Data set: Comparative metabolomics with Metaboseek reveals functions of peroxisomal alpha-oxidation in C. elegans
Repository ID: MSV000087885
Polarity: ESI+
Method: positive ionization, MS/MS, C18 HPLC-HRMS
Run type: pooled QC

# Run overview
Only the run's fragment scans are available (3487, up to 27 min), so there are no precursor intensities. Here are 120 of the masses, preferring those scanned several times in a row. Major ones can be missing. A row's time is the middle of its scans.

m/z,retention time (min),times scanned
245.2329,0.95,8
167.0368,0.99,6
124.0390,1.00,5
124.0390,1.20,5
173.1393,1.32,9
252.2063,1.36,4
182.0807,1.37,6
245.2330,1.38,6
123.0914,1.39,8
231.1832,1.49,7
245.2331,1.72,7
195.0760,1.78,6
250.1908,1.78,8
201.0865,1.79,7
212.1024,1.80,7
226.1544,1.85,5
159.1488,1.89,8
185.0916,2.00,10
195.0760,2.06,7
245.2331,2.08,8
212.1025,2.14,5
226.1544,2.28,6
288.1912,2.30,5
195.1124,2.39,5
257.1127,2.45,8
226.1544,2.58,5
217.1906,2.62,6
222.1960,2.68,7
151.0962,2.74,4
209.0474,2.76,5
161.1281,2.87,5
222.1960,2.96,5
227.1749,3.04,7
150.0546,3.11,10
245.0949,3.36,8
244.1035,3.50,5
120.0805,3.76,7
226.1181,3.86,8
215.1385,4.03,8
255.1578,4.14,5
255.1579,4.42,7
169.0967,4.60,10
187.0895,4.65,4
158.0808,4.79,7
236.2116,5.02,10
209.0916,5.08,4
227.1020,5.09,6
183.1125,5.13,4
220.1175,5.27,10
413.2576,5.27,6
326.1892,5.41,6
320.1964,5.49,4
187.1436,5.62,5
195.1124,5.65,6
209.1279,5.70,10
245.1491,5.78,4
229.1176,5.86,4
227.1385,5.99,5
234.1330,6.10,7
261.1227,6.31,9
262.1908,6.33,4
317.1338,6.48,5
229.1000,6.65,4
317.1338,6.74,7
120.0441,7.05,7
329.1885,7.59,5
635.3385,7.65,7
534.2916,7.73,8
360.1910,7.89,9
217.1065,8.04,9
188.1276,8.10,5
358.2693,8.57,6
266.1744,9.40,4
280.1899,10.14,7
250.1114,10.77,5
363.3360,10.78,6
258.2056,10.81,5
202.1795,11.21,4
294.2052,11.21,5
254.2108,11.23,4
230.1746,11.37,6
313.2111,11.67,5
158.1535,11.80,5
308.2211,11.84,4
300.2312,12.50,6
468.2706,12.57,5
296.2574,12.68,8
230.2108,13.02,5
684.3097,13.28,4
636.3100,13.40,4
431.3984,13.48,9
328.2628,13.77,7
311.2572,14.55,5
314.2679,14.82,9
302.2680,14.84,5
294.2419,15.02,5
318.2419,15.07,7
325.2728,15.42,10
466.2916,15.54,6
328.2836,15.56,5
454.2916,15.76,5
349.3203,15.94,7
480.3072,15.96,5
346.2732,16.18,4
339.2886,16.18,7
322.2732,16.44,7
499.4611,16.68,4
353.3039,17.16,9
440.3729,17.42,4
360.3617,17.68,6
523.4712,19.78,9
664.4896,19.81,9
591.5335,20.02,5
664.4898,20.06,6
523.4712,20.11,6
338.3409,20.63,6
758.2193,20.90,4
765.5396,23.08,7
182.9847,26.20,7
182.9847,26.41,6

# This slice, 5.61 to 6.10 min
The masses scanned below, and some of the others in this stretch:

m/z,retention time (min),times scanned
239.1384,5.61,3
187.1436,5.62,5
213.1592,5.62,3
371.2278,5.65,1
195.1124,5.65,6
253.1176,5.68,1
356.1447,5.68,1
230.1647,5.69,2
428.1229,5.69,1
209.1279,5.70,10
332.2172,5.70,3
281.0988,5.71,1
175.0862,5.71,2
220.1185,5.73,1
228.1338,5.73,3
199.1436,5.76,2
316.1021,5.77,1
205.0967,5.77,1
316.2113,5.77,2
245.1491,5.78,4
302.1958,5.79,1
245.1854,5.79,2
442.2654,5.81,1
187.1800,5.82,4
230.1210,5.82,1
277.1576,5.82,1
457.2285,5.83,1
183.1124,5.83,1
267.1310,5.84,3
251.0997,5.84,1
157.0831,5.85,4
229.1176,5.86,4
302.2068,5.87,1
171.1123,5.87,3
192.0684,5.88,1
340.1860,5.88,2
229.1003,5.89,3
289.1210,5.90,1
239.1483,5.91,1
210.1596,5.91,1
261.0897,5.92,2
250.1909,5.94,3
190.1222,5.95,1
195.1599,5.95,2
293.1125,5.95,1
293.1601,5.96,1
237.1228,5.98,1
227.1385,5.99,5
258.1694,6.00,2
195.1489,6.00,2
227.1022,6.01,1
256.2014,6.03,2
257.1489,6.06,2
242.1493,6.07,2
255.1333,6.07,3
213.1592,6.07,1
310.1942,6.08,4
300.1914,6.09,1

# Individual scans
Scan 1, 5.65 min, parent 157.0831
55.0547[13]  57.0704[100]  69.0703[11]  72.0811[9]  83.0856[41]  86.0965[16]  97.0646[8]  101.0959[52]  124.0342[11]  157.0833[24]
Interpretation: By mass alone: 101.0959 C6H13O+.

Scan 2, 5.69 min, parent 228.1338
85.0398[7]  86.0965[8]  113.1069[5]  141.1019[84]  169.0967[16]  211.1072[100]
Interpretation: Ion C10H18N3O3+, likely [M+H]+ of C10H17N3O3; structure open. Class: Carboxylic acids and derivatives.
Structure candidates for C10H17N3O3 [M+H]+, most likely first:
Cordycedipeptide A, CCC(C)C1NC(=O)C(CC(N)=O)NC1=O (0.39)
CC(C)CC1NC(=O)C(CC(N)=O)NC1=O (0.20)
none of these (0.41)
Peak assignments:
85.0398: C3H5N2O+ (loss of C7H13NO2)
86.0965: C5H12N+ (loss of C5H6N2O3)
113.1069: C6H13N2+ (loss of C4H5NO3)
141.1019: C7H13N2O+ (loss of C3H5NO2)
169.0967: C8H13N2O2+ (loss of C2H5NO)
211.1072: C10H15N2O3+ (loss of NH3)

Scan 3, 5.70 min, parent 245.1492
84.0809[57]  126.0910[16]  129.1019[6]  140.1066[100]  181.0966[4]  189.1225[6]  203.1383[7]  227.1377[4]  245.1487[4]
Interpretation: Ion C11H21N2O4+, likely [M+H]+ of C11H20N2O4; structure open. Class: Carboxylic acids and derivatives.
Structure candidates for C11H20N2O4 [M+H]+, most likely first:
2-acetamido-6-(propanoylamino)hexanoic acid, CCC(=O)NCCCCC(NC(C)=O)C(=O)O (in silico) (0.22)
none of these (0.78)
Peak assignments:
84.0809: C5H10N+ (loss of C6H11NO4)
126.0910: C7H12NO+ (loss of C4H9NO3)
129.1019: C6H13N2O+ (loss of C5H8O3)
140.1066: C8H14NO+ (loss of C3H7NO3)
181.0966: C9H13N2O2+
189.1225: C8H17N2O3+ (loss of C3H4O)
203.1383: C9H19N2O3+ (loss of C2H2O)
227.1377: C11H19N2O3+ (loss of H2O)
245.1487: C11H21N2O4+ (precursor)

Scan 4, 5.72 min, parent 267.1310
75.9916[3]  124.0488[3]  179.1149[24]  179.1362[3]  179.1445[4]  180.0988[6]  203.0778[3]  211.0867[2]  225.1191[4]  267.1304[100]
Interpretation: Elutes with scan 3, and together they fit one molecule, C11H20N2O4, as [M+H]+ there and [M+Na]+ here. That would make the ion C11H20N2NaO4+.
Peak assignments:
179.1149: C8H16N2NaO+ (loss of C3H4O3)
180.0988: C8H15NNaO2+ (loss of C3H5NO2)
267.1304: C11H20N2NaO4+ (precursor)

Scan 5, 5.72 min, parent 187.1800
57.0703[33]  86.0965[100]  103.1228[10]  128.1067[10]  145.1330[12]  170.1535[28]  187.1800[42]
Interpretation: Ion C10H23N2O+, likely [M+H]+ of C10H22N2O; structure open.
Structure candidates for C10H22N2O [M+H]+, most likely first:
C5:0 Cadaverine, CCCCC(=O)NCCCCCN (in silico) (0.06)
N-(5-aminopentyl)-3-methylbutanamide, CC(C)CC(=O)NCCCCCN (in silico) (0.05)
none of these (0.89)
Peak assignments:
57.0703: C4H9+ (loss of C6H14N2O)
86.0965: C5H12N+ (loss of C5H11NO)
103.1228: C5H15N2+ (loss of C5H8O)
128.1067: C7H14NO+ (loss of C3H9N)
145.1330: C7H17N2O+ (loss of C3H6)
170.1535: C10H20NO+ (loss of NH3)
187.1800: C10H23N2O+ (precursor)

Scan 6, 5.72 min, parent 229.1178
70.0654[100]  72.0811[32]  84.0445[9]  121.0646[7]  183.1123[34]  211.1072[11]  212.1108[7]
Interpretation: Ion C10H17N2O4+, likely [M+H]+ of C10H16N2O4; structure open. Class: Carboxylic acids and derivatives.
Peak assignments:
70.0654: C4H8N+ (loss of C6H9NO4)
72.0811: C4H10N+ (loss of C6H7NO4)
84.0445: C4H6NO+ (loss of C6H11NO3)
121.0646: C8H9O+ (loss of C2H8N2O3)
183.1123: C9H15N2O2+ (loss of CH2O2)
211.1072: C10H15N2O3+ (loss of H2O)

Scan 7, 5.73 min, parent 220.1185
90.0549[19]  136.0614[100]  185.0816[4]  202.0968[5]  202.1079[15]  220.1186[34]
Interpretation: Zeatin, CC(=CCNc1nc[nH]c2ncnc1-2)CO; C10H13N5O, [M+H]+. No standard was run. Class: Imidazopyrimidines.
Structure candidates for C10H13N5O [M+H]+, most likely first:
Zeatin, CC(=CCNc1nc[nH]c2ncnc1-2)CO (0.92)
none of these (0.08)
Peak assignments:
136.0614: C5H6N5+ protonated adenine
185.0816: C10H9N4+ (loss of H2O + NH3)
202.1079: C10H12N5+ (loss of H2O)
220.1186: C10H14N5O+ (precursor)

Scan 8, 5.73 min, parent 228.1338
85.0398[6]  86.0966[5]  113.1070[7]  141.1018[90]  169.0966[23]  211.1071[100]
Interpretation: Ion C10H18N3O3+, likely [M+H]+ of C10H17N3O3; structure open. Class: Carboxylic acids and derivatives.
Structure candidates for C10H17N3O3 [M+H]+, most likely first:
Cordycedipeptide A, CCC(C)C1NC(=O)C(CC(N)=O)NC1=O (0.39)
CC(C)CC1NC(=O)C(CC(N)=O)NC1=O (0.20)
none of these (0.41)
Peak assignments:
85.0398: C3H5N2O+ (loss of C7H13NO2)
86.0966: C5H12N+ (loss of C5H6N2O3)
113.1070: C6H13N2+ (loss of C4H5NO3)
141.1018: C7H13N2O+ (loss of C3H5NO2)
169.0966: C8H13N2O2+ (loss of C2H5NO)
211.1071: C10H15N2O3+ (loss of NH3)

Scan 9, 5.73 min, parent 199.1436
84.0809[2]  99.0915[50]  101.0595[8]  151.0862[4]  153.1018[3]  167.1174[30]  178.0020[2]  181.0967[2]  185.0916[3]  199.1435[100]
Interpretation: Composition C10H19N2O2+; not identified further.
Peak assignments:
84.0809: C5H10N+ (loss of C5H9NO2)
99.0915: C5H11N2+ (loss of C5H8O2)
101.0595: C5H9O2+ (loss of C5H10N2)
151.0862: C8H11N2O+
153.1018: C8H13N2O+ (loss of C2H6O)
167.1174: C9H15N2O+ (loss of CH4O)
199.1435: C10H19N2O2+ (precursor)

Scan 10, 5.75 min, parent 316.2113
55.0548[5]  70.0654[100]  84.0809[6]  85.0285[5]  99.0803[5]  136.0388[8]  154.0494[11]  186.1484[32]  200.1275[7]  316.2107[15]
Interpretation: Ion C16H30NO5+, likely [M+H]+ of C16H29NO5; structure open.
Peak assignments:
55.0548: C4H7+
70.0654: C4H8N+
84.0809: C5H10N+
85.0285: C4H5O2+
99.0803: C6H11O+
136.0388: C7H6NO2+
154.0494: C7H8NO3+
186.1484: C10H20NO2+ (loss of C6H10O3)
200.1275: C10H18NO3+ (loss of C6H12O2)
316.2107: C16H30NO5+ (precursor)

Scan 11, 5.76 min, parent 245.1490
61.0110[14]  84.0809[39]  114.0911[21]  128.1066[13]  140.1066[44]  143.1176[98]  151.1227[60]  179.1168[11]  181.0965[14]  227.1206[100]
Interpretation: Ion C11H21N2O4+, likely [M+H]+ of C11H20N2O4; structure open. Class: Carboxylic acids and derivatives.
Peak assignments:
84.0809: C5H10N+ (loss of C6H11NO4)
114.0911: C6H12NO+ (loss of C5H9NO3)
128.1066: C7H14NO+ (loss of C4H7NO3)
140.1066: C8H14NO+ (loss of C3H7NO3)
143.1176: C7H15N2O+ (loss of C4H6O3)
151.1227: C9H15N2+ (loss of C2H6O4)
179.1168: C10H15N2O+
181.0965: C9H13N2O2+

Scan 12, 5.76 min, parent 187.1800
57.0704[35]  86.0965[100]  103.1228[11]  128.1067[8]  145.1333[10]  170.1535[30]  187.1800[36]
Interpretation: Ion C10H23N2O+, likely [M+H]+ of C10H22N2O; structure open.
Structure candidates for C10H22N2O [M+H]+, most likely first:
C5:0 Cadaverine, CCCCC(=O)NCCCCCN (in silico) (0.06)
N-(5-aminopentyl)-3-methylbutanamide, CC(C)CC(=O)NCCCCCN (in silico) (0.05)
none of these (0.89)
Peak assignments:
57.0704: C4H9+ (loss of C6H14N2O)
86.0965: C5H12N+ (loss of C5H11NO)
103.1228: C5H15N2+ (loss of C5H8O)
128.1067: C7H14NO+ (loss of C3H9N)
145.1333: C7H17N2O+ (loss of C3H6)
170.1535: C10H20NO+ (loss of NH3)
187.1800: C10H23N2O+ (precursor)

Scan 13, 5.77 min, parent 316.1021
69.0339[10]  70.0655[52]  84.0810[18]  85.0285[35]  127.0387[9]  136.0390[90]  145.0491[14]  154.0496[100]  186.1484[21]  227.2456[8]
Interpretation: Ion C13H18NO8+, likely [M+H]+ of C13H17NO8; structure open.
Structure candidates for C13H17NO8 [M+H]+, most likely first:
O=C(O)c1ccccc1NOC1OC(CO)C(O)C(O)C1O (0.05)
Nc1c(OC2OC(CO)C(O)C(O)C2O)cccc1C(=O)O (in silico) (0.04)
O=C(O)c1ccc(NOC2OC(CO)C(O)C(O)C2O)cc1 (0.03)
O=C(O)c1cccc(NOC2OC(CO)C(O)C(O)C2O)c1 (0.03)
none of these (0.85)
Peak assignments:
69.0339: C4H5O+
70.0655: C4H8N+
84.0810: C5H10N+
85.0285: C4H5O2+
127.0387: C6H7O3+ (loss of C7H11NO5)
136.0390: C7H6NO2+ (loss of C6H12O6)
145.0491: C6H9O4+ (loss of C7H9NO4)
154.0496: C7H8NO3+ (loss of C6H10O5)

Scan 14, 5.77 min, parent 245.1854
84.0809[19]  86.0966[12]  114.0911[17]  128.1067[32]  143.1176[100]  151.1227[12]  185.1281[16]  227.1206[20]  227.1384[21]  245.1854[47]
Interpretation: Composition C12H25N2O3+; not identified further.
Peak assignments:
84.0809: C5H10N+ (loss of C7H15NO3)
86.0966: C5H12N+ (loss of C7H13NO3)
114.0911: C6H12NO+ (loss of C6H13NO2)
128.1067: C7H14NO+ (loss of C5H11NO2)
143.1176: C7H15N2O+ (loss of C5H10O2)
151.1227: C9H15N2+
185.1281: C9H17N2O2+ (loss of C3H8O)
245.1854: C12H25N2O3+ (precursor)

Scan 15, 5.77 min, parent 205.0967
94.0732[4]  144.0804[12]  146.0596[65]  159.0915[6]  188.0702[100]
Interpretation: Neutral formula C11H12N2O2 ([M+H]+); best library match Tryptophan, SMILES C(c1c[nH]c2ccccc12)C(N)C(=O)O. Could also be O=C(O)CNCc1c[nH]c2ccccc12. Belongs to Organoheterocyclic compounds > Indoles and derivatives.
Peak assignments:
144.0804: C10H10N+ (loss of CH3NO2)
146.0596: C9H8NO+ (loss of C2H5NO)
159.0915: C10H11N2+ (loss of CH2O2)
188.0702: C11H10NO2+ (loss of NH3)

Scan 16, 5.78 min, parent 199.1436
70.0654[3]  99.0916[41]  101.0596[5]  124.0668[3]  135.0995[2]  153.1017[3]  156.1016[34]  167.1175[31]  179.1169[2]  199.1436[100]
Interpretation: Ion C10H19N2O2+, likely [M+H]+ of C10H18N2O2; structure open.
Peak assignments:
70.0654: C4H8N+ (loss of C6H11NO2)
99.0916: C5H11N2+ (loss of C5H8O2)
101.0596: C5H9O2+ (loss of C5H10N2)
153.1017: C8H13N2O+ (loss of C2H6O)
156.1016: C8H14NO2+ (loss of C2H5N)
167.1175: C9H15N2O+ (loss of CH4O)
199.1436: C10H19N2O2+ (precursor)

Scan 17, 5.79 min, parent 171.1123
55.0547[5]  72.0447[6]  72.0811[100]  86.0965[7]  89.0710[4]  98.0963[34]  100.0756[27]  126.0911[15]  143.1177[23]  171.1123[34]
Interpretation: Composition C8H15N2O2+; not identified further. Class: Carboxylic acids and derivatives.
Peak assignments:
55.0547: C4H7+ (loss of C4H8N2O2)
72.0447: C3H6NO+ (loss of C5H9NO)
72.0811: C4H10N+ (loss of C4H5NO2)
86.0965: C5H12N+ (loss of C3H3NO2)
89.0710: C3H9N2O+ (loss of C5H6O)
98.0963: C6H12N+ (loss of C2H3NO2)
100.0756: C5H10NO+ (loss of C3H5NO)
126.0911: C7H12NO+ (loss of CH3NO)
143.1177: C7H15N2O+ (loss of CO)
171.1123: C8H15N2O2+ (precursor)

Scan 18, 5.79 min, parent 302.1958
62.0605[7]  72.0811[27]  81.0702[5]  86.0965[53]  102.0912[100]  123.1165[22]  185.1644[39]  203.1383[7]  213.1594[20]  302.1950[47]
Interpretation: Tentative composition C15H28NO5+.
Structure candidates for C15H27NO5 [M+H]+, most likely first:
CC1(C)CC(OC(=O)CCC(=O)O)CC(C)(C)N1CCO (0.18)
CCON1C(C)(C)CC(OC(=O)CCC(=O)O)CC1(C)C (0.05)
none of these (0.77)
Peak assignments:
62.0605: C2H8NO+
72.0811: C4H10N+
81.0702: C6H9+
86.0965: C5H12N+
102.0912: C5H12NO+
123.1165: C9H15+ (loss of C6H13NO5)
302.1950: C15H28NO5+ (precursor)

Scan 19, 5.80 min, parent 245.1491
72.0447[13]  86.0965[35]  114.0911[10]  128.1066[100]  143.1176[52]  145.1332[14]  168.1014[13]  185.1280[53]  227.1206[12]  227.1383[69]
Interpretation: Ion C11H21N2O4+, likely [M+H]+ of C11H20N2O4; structure open. Class: Fatty Acyls.
Structure candidates for C11H20N2O4 [M+H]+, most likely first:
CC(=O)NCCCCCNC(=O)CCC(=O)O (in silico) (0.22)
none of these (0.78)
Peak assignments:
72.0447: C3H6NO+ (loss of C8H15NO3)
86.0965: C5H12N+ (loss of C6H9NO4)
114.0911: C6H12NO+ (loss of C5H9NO3)
128.1066: C7H14NO+ (loss of C4H7NO3)
143.1176: C7H15N2O+ (loss of C4H6O3)
145.1332: C7H17N2O+ (loss of C4H4O3)
168.1014: C9H14NO2+ (loss of C2H7NO2)
185.1280: C9H17N2O2+ (loss of C2H4O2)
227.1383: C11H19N2O3+ (loss of H2O)

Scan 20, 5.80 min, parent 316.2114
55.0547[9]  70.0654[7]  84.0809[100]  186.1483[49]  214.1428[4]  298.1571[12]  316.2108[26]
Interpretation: Tentative composition C16H30NO5+.
Peak assignments:
55.0547: C4H7+
70.0654: C4H8N+
84.0809: C5H10N+
186.1483: C10H20NO2+ (loss of C6H10O3)
214.1428: C11H20NO3+ (loss of C5H10O2)
316.2108: C16H30NO5+ (precursor)

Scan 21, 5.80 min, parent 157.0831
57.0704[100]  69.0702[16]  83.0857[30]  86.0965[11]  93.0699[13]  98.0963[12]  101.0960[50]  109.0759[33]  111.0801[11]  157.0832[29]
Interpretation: By mass alone: 109.0759 C6H9N2+, 101.0960 C6H13O+.

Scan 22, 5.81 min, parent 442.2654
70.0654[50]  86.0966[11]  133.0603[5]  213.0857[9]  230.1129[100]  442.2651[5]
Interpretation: Ion C20H36N5O6+, likely [M+H]+ of C20H35N5O6; structure open.
Structure candidates for C20H35N5O6 [M+H]+, most likely first:
CC(C)CC(N)C(=O)NC(C(=O)N1CCCC1C(=O)NC(CC(N)=O)C(=O)O)C(C)C (in silico) (0.07)
CCC(C)C(N)C(=O)NC(C(=O)N1CCCC1C(=O)NC(CC(N)=O)C(=O)O)C(C)C (in silico) (0.04)
none of these (0.89)
Peak assignments:
70.0654: C4H8N+
86.0966: C5H12N+
133.0603: C4H9N2O3+
213.0857: C9H13N2O4+
230.1129: C9H16N3O4+
442.2651: C20H36N5O6+ (precursor)

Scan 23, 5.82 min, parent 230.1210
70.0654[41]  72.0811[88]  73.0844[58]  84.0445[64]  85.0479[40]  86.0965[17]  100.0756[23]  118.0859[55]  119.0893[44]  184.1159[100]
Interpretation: Composition C10H17N2O4+; not identified further. Class: Carboxylic acids and derivatives. What was isolated is the M+1 isotope of that ion.

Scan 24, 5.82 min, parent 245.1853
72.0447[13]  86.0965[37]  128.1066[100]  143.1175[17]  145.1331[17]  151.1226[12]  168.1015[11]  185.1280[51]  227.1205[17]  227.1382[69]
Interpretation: Composition C12H25N2O3+; not identified further.
Peak assignments:
72.0447: C3H6NO+ (loss of C9H19NO2)
86.0965: C5H12N+ (loss of C7H13NO3)
128.1066: C7H14NO+ (loss of C5H11NO2)
143.1175: C7H15N2O+ (loss of C5H10O2)
145.1331: C7H17N2O+ (loss of C5H8O2)
151.1226: C9H15N2+
168.1015: C9H14NO2+
185.1280: C9H17N2O2+ (loss of C3H8O)

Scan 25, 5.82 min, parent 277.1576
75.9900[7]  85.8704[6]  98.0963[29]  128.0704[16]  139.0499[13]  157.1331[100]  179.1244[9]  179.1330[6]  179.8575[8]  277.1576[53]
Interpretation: By mass alone: 157.1331 C8H17N2O+, 128.0704 C6H10NO2+, 98.0963 C6H12N+. Formula candidates: C12H25N2O3S+ 0.49.

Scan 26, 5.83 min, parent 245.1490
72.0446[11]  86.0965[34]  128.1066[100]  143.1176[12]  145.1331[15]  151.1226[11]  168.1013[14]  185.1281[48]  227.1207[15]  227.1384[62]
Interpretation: Ion C11H21N2O4+, likely [M+H]+ of C11H20N2O4; structure open. Class: Fatty Acyls.
Structure candidates for C11H20N2O4 [M+H]+, most likely first:
CC(=O)NCCCCCNC(=O)CCC(=O)O (in silico) (0.22)
none of these (0.78)
Peak assignments:
72.0446: C3H6NO+ (loss of C8H15NO3)
86.0965: C5H12N+ (loss of C6H9NO4)
128.1066: C7H14NO+ (loss of C4H7NO3)
143.1176: C7H15N2O+ (loss of C4H6O3)
145.1331: C7H17N2O+ (loss of C4H4O3)
151.1226: C9H15N2+ (loss of C2H6O4)
168.1013: C9H14NO2+ (loss of C2H7NO2)
185.1281: C9H17N2O2+ (loss of C2H4O2)
227.1384: C11H19N2O3+ (loss of H2O)

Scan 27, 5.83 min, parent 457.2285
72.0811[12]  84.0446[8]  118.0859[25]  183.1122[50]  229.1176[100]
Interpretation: Comes out with scan 6, and the two masses fit one molecule, C10H16N2O4, as [M+H]+ there and [2M+H]+ here. The ion is then C20H33N4O8+.
Peak assignments:
72.0811: C4H10N+
84.0446: C4H6NO+
118.0859: C5H12NO2+
183.1122: C9H15N2O2+
229.1176: C10H17N2O4+

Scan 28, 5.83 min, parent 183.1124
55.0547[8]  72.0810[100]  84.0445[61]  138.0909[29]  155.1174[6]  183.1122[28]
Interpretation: Composition C9H15N2O2+; not identified further. Class: Carboxylic acids and derivatives. Possibly formed in the source.
Peak assignments:
55.0547: C4H7+ (loss of C5H8N2O2)
72.0810: C4H10N+ (loss of C5H5NO2)
84.0445: C4H6NO+ (loss of C5H9NO)
138.0909: C8H12NO+ (loss of CH3NO)
155.1174: C8H15N2O+ (loss of CO)
183.1122: C9H15N2O2+ (precursor)

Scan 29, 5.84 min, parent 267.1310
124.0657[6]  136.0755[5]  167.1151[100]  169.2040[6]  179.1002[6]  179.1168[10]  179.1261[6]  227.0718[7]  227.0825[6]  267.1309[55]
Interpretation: Appears at about the same time as scan 3, and together they fit one molecule, C11H20N2O4, as [M+H]+ there and [M+Na]+ here. The ion is then C11H20N2NaO4+.
Peak assignments:
136.0755: C8H10NO+
167.1151: C7H16N2NaO+ (loss of C4H4O3)
179.1168: C10H15N2O+
267.1309: C11H20N2NaO4+ (precursor)

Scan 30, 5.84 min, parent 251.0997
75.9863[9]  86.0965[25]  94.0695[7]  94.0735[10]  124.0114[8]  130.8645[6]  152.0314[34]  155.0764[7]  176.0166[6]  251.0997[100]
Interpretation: Elutes with scan 6, and together they fit one molecule, C10H16N2O4, as [M+H]+ there and [M+Na]+ here. [M+Na]+ of C10H16N2O4; probably Pyroglutamylvaline, CC(C)C(NC(=O)C1CCC(=O)N1)C(=O)O or a near isomer. Class: Carboxylic acids and derivatives.
Peak assignments:
86.0965: C5H12N+ (loss of C5H4NNaO4)
152.0314: C5H7NNaO3+ (loss of C5H9NO)
251.0997: C10H16N2NaO4+ (precursor)

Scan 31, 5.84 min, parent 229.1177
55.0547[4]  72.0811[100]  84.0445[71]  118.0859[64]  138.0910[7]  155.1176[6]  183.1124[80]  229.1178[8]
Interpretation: Appears at about the same time as scan 30, and together they fit one molecule, C10H16N2O4, as [M+Na]+ there and [M+H]+ here. The ion is then C10H17N2O4+.
Peak assignments:
55.0547: C4H7+ (loss of C6H10N2O4)
72.0811: C4H10N+ (loss of C6H7NO4)
84.0445: C4H6NO+ (loss of C6H11NO3)
118.0859: C5H12NO2+ (loss of C5H5NO2)
138.0910: C8H12NO+ (loss of C2H5NO3)
155.1176: C8H15N2O+ (loss of C2H2O3)
183.1124: C9H15N2O2+ (loss of CH2O2)
229.1178: C10H17N2O4+ (precursor)

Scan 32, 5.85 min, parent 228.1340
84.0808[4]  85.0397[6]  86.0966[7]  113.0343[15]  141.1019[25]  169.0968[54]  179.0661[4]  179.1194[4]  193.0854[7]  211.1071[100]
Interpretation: Ion C10H18N3O3+, likely [M+H]+ of C10H17N3O3; structure open. Class: Carboxylic acids and derivatives.
Structure candidates for C10H17N3O3 [M+H]+, most likely first:
Cordycedipeptide A, CCC(C)C1NC(=O)C(CC(N)=O)NC1=O (0.39)
CC(C)CC1NC(=O)C(CC(N)=O)NC1=O (0.20)
none of these (0.41)
Peak assignments:
84.0808: C5H10N+ (loss of C5H8N2O3)
85.0397: C3H5N2O+ (loss of C7H13NO2)
86.0966: C5H12N+ (loss of C5H6N2O3)
113.0343: C4H5N2O2+ (loss of C6H13NO)
141.1019: C7H13N2O+ (loss of C3H5NO2)
169.0968: C8H13N2O2+ (loss of C2H5NO)
211.1071: C10H15N2O3+ (loss of NH3)

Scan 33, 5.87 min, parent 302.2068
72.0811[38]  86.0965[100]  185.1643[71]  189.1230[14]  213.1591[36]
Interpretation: Tentatively Ile-Val-Ala, CCC(C)C(N)C(=O)NC(C(=O)NC(C)C(=O)O)C(C)C or a related isomer (C14H27N3O4, [M+H]+). Class: Polypeptides.
Structure candidates for C14H27N3O4 [M+H]+, most likely first:
Ile-Val-Ala, CCC(C)C(N)C(=O)NC(C(=O)NC(C)C(=O)O)C(C)C (0.24)
Val-Ile-Ala, CCC(C)C(NC(=O)C(N)C(C)C)C(=O)NC(C)C(=O)O (0.04)
Leu-Val-Ala, CC(C)CC(N)C(=O)NC(C(=O)NC(C)C(=O)O)C(C)C (0.03)
none of these (0.69)
Peak assignments:
72.0811: C4H10N+
86.0965: C5H12N+
185.1643: C10H21N2O+ (loss of C4H7NO3)
189.1230: C8H17N2O3+ (loss of C6H11NO)
213.1591: C11H21N2O2+ (loss of C3H7NO2)

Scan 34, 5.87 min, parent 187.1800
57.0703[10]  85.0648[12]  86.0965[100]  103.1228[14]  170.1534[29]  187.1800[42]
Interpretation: Ion C10H23N2O+, likely [M+H]+ of C10H22N2O; structure open.
Structure candidates for C10H22N2O [M+H]+, most likely first:
C5:0 Cadaverine, CCCCC(=O)NCCCCCN (in silico) (0.06)
N-(5-aminopentyl)-3-methylbutanamide, CC(C)CC(=O)NCCCCCN (in silico) (0.05)
none of these (0.89)
Peak assignments:
57.0703: C4H9+ (loss of C6H14N2O)
85.0648: C5H9O+ (loss of C5H14N2)
86.0965: C5H12N+ (loss of C5H11NO)
103.1228: C5H15N2+ (loss of C5H8O)
170.1534: C10H20NO+ (loss of NH3)
187.1800: C10H23N2O+ (precursor)

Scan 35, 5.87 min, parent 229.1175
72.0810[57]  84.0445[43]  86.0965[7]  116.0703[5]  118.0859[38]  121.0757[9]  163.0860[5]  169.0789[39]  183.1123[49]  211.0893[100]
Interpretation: Elutes with scan 30, and the two masses fit one molecule, C10H16N2O4, as [M+Na]+ there and [M+H]+ here. The ion is then C10H17N2O4+.
Peak assignments:
72.0810: C4H10N+ (loss of C6H7NO4)
84.0445: C4H6NO+ (loss of C6H11NO3)
86.0965: C5H12N+ (loss of C5H5NO4)
116.0703: C5H10NO2+ (loss of C5H7NO2)
118.0859: C5H12NO2+ (loss of C5H5NO2)
121.0757: C7H9N2+ (loss of C3H8O4)
163.0860: C9H11N2O+
183.1123: C9H15N2O2+ (loss of CH2O2)

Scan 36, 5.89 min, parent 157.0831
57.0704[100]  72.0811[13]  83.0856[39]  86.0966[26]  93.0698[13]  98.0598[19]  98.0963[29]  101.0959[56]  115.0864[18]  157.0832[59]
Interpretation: By mass alone: 115.0864 C5H11N2O+, 101.0959 C6H13O+, 98.0598 C5H8NO+.

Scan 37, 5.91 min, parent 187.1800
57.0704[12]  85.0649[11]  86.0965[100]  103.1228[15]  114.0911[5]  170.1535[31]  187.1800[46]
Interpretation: Ion C10H23N2O+, likely [M+H]+ of C10H22N2O; structure open.
Structure candidates for C10H22N2O [M+H]+, most likely first:
C5:0 Cadaverine, CCCCC(=O)NCCCCCN (in silico) (0.06)
N-(5-aminopentyl)-3-methylbutanamide, CC(C)CC(=O)NCCCCCN (in silico) (0.05)
none of these (0.89)
Peak assignments:
57.0704: C4H9+ (loss of C6H14N2O)
85.0649: C5H9O+ (loss of C5H14N2)
86.0965: C5H12N+ (loss of C5H11NO)
103.1228: C5H15N2+ (loss of C5H8O)
114.0911: C6H12NO+ (loss of C4H11N)
170.1535: C10H20NO+ (loss of NH3)
187.1800: C10H23N2O+ (precursor)

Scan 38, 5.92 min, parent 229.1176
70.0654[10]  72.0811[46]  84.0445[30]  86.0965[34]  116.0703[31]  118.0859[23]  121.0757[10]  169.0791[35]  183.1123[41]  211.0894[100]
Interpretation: Comes out with scan 30, and the two masses fit one molecule, C10H16N2O4, as [M+Na]+ there and [M+H]+ here. So this ion is probably C10H17N2O4+.
Peak assignments:
70.0654: C4H8N+ (loss of C6H9NO4)
72.0811: C4H10N+ (loss of C6H7NO4)
84.0445: C4H6NO+ (loss of C6H11NO3)
86.0965: C5H12N+ (loss of C5H5NO4)
116.0703: C5H10NO2+ (loss of C5H7NO2)
118.0859: C5H12NO2+ (loss of C5H5NO2)
121.0757: C7H9N2+ (loss of C3H8O4)
183.1123: C9H15N2O2+ (loss of CH2O2)

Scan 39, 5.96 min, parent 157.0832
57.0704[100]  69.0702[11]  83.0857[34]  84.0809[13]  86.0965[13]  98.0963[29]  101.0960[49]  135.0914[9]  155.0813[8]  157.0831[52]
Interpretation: By mass alone: 101.0960 C6H13O+, 84.0809 C5H10N+.

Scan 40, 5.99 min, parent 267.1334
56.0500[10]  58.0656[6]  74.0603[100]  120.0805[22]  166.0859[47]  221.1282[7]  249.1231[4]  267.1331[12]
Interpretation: This mass peaks at the same time as that of scan 3, and together they fit one molecule, C11H20N2O4, as [M+H]+ there and [M+Na]+ here. Without that clue: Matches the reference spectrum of H-Thr-Phe-OH. Formula C13H18N2O4, ion [M+H]+, structure C(N)(C(=O)NC(Cc1ccccc1)C(=O)O)C(C)O. A positional isomer or stereoisomer could give the same spectrum. (Organic acids and derivatives > Carboxylic acids and derivatives).
Peak assignments:
56.0500: C3H6N+
58.0656: C3H8N+
74.0603: C3H8NO+ (loss of C10H11NO3)
120.0805: C8H10N+ phenylalanine immonium
166.0859: C9H12NO2+ (*NC(Cc1ccccc1)C(=O)O)
221.1282: C12H17N2O2+ (loss of CH2O2)
249.1231: C13H17N2O3+ (loss of H2O)
267.1331: C13H19N2O4+ (precursor)

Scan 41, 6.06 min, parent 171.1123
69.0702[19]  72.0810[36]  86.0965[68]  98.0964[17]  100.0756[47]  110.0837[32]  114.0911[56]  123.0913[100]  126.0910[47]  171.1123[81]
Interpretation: Ion C8H15N2O2+, likely [M+H]+ of C8H14N2O2; structure open. Class: Carboxylic acids and derivatives.
Structure candidates for C8H14N2O2 [M+H]+, most likely first:
3-(2-methylpropyl)piperazine-2,5-dione, CC(C)CC1NC(=O)CNC1=O (0.09)
CCC(C)C1NC(=O)CNC1=O (0.08)
2-methyl-5-propan-2-yl-2,5-dihydropyrazine-3,6-diol, CC1N=C(O)C(C(C)C)N=C1O (0.07)
1-methyl-6-propan-2-ylpiperazine-2,5-dione, CC(C)C1C(=O)NCC(=O)N1C (0.06)
3-butan-2-ylpiperazine-2,6-dione, CCC(C)C1NCC(=O)NC1=O (0.04)
none of these (0.66)
Peak assignments:
69.0702: C5H9+ (loss of C3H6N2O2)
72.0810: C4H10N+ (loss of C4H5NO2)
86.0965: C5H12N+ (loss of C3H3NO2)
98.0964: C6H12N+ (loss of C2H3NO2)
100.0756: C5H10NO+ (loss of C3H5NO)
114.0911: C6H12NO+ (loss of C2H3NO)
123.0913: C7H11N2+ (loss of CH4O2)
126.0910: C7H12NO+ (loss of CH3NO)
171.1123: C8H15N2O2+ (precursor)

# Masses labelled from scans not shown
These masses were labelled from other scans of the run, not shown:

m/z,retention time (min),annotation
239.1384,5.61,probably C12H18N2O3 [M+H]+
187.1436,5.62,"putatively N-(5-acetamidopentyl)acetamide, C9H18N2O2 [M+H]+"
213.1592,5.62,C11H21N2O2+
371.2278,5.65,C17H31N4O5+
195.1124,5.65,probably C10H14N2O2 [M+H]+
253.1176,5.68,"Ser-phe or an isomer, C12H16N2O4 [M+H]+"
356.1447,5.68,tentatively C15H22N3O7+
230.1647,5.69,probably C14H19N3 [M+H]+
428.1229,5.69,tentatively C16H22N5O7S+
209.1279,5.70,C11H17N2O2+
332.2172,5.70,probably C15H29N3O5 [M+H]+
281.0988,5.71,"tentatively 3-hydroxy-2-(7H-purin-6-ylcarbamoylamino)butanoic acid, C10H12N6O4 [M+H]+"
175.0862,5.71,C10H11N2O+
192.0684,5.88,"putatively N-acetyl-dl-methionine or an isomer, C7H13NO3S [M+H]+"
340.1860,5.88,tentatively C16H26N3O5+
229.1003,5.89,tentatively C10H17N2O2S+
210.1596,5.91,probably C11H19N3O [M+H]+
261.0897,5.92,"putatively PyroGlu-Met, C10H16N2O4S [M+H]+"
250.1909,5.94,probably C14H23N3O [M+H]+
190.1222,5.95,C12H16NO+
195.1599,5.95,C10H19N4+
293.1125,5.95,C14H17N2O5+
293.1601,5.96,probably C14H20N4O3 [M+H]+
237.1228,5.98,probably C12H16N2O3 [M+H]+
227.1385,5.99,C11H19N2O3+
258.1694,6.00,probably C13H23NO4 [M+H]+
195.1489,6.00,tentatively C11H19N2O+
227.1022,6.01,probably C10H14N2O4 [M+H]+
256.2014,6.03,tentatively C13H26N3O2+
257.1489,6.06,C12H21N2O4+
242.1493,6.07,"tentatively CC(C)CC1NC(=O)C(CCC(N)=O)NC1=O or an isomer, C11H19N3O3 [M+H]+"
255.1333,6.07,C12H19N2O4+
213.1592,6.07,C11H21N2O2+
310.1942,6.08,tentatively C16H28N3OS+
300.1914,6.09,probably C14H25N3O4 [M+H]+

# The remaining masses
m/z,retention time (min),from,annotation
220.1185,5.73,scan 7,"Zeatin, C10H13N5O [M+H]+"
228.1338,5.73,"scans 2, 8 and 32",probably C10H17N3O3 [M+H]+
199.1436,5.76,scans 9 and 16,probably C10H18N2O2 [M+H]+
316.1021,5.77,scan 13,probably C13H17NO8 [M+H]+
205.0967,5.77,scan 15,"putatively Tryptophan or an isomer, C11H12N2O2 [M+H]+"
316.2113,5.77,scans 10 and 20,probably C16H29NO5 [M+H]+
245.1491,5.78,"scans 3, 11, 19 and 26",probably C11H20N2O4 [M+H]+
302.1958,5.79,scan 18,tentatively C15H28NO5+
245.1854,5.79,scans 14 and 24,C12H25N2O3+
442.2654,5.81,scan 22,probably C20H35N5O6 [M+H]+
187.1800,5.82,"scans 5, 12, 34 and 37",probably C10H22N2O [M+H]+
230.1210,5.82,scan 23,perhaps an isotope peak of C10H17N2O4+
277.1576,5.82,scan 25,unknown
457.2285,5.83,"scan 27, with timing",probably [2M+H]+ of the molecule that gives 251.0997 (likely Pyroglutamylvaline or an isomer)
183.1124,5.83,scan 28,C9H15N2O2+
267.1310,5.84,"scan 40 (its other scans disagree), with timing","putatively H-Thr-Phe-OH, C13H18N2O4 [M+H]+, though it may just be [M+Na]+ of the molecule that gives 245.1491 (C11H20N2O4)"
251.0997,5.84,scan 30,"likely Pyroglutamylvaline or an isomer, C10H16N2O4 [M+Na]+"
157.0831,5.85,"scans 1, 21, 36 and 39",unknown
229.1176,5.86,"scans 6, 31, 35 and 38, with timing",probably [M+H]+ of the molecule that gives 251.0997 (likely Pyroglutamylvaline or an isomer)
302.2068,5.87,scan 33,"tentatively Ile-Val-Ala or an isomer, C14H27N3O4 [M+H]+"
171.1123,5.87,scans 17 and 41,probably C8H14N2O2 [M+H]+
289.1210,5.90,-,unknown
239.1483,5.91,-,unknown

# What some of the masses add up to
- At 5.84 min, 3 masses probably come from one molecule, likely Pyroglutamylvaline or an isomer (C10H16N2O4): 251.0997 [M+Na]+, 229.1176 [M+H]+ and 457.2285 [2M+H]+.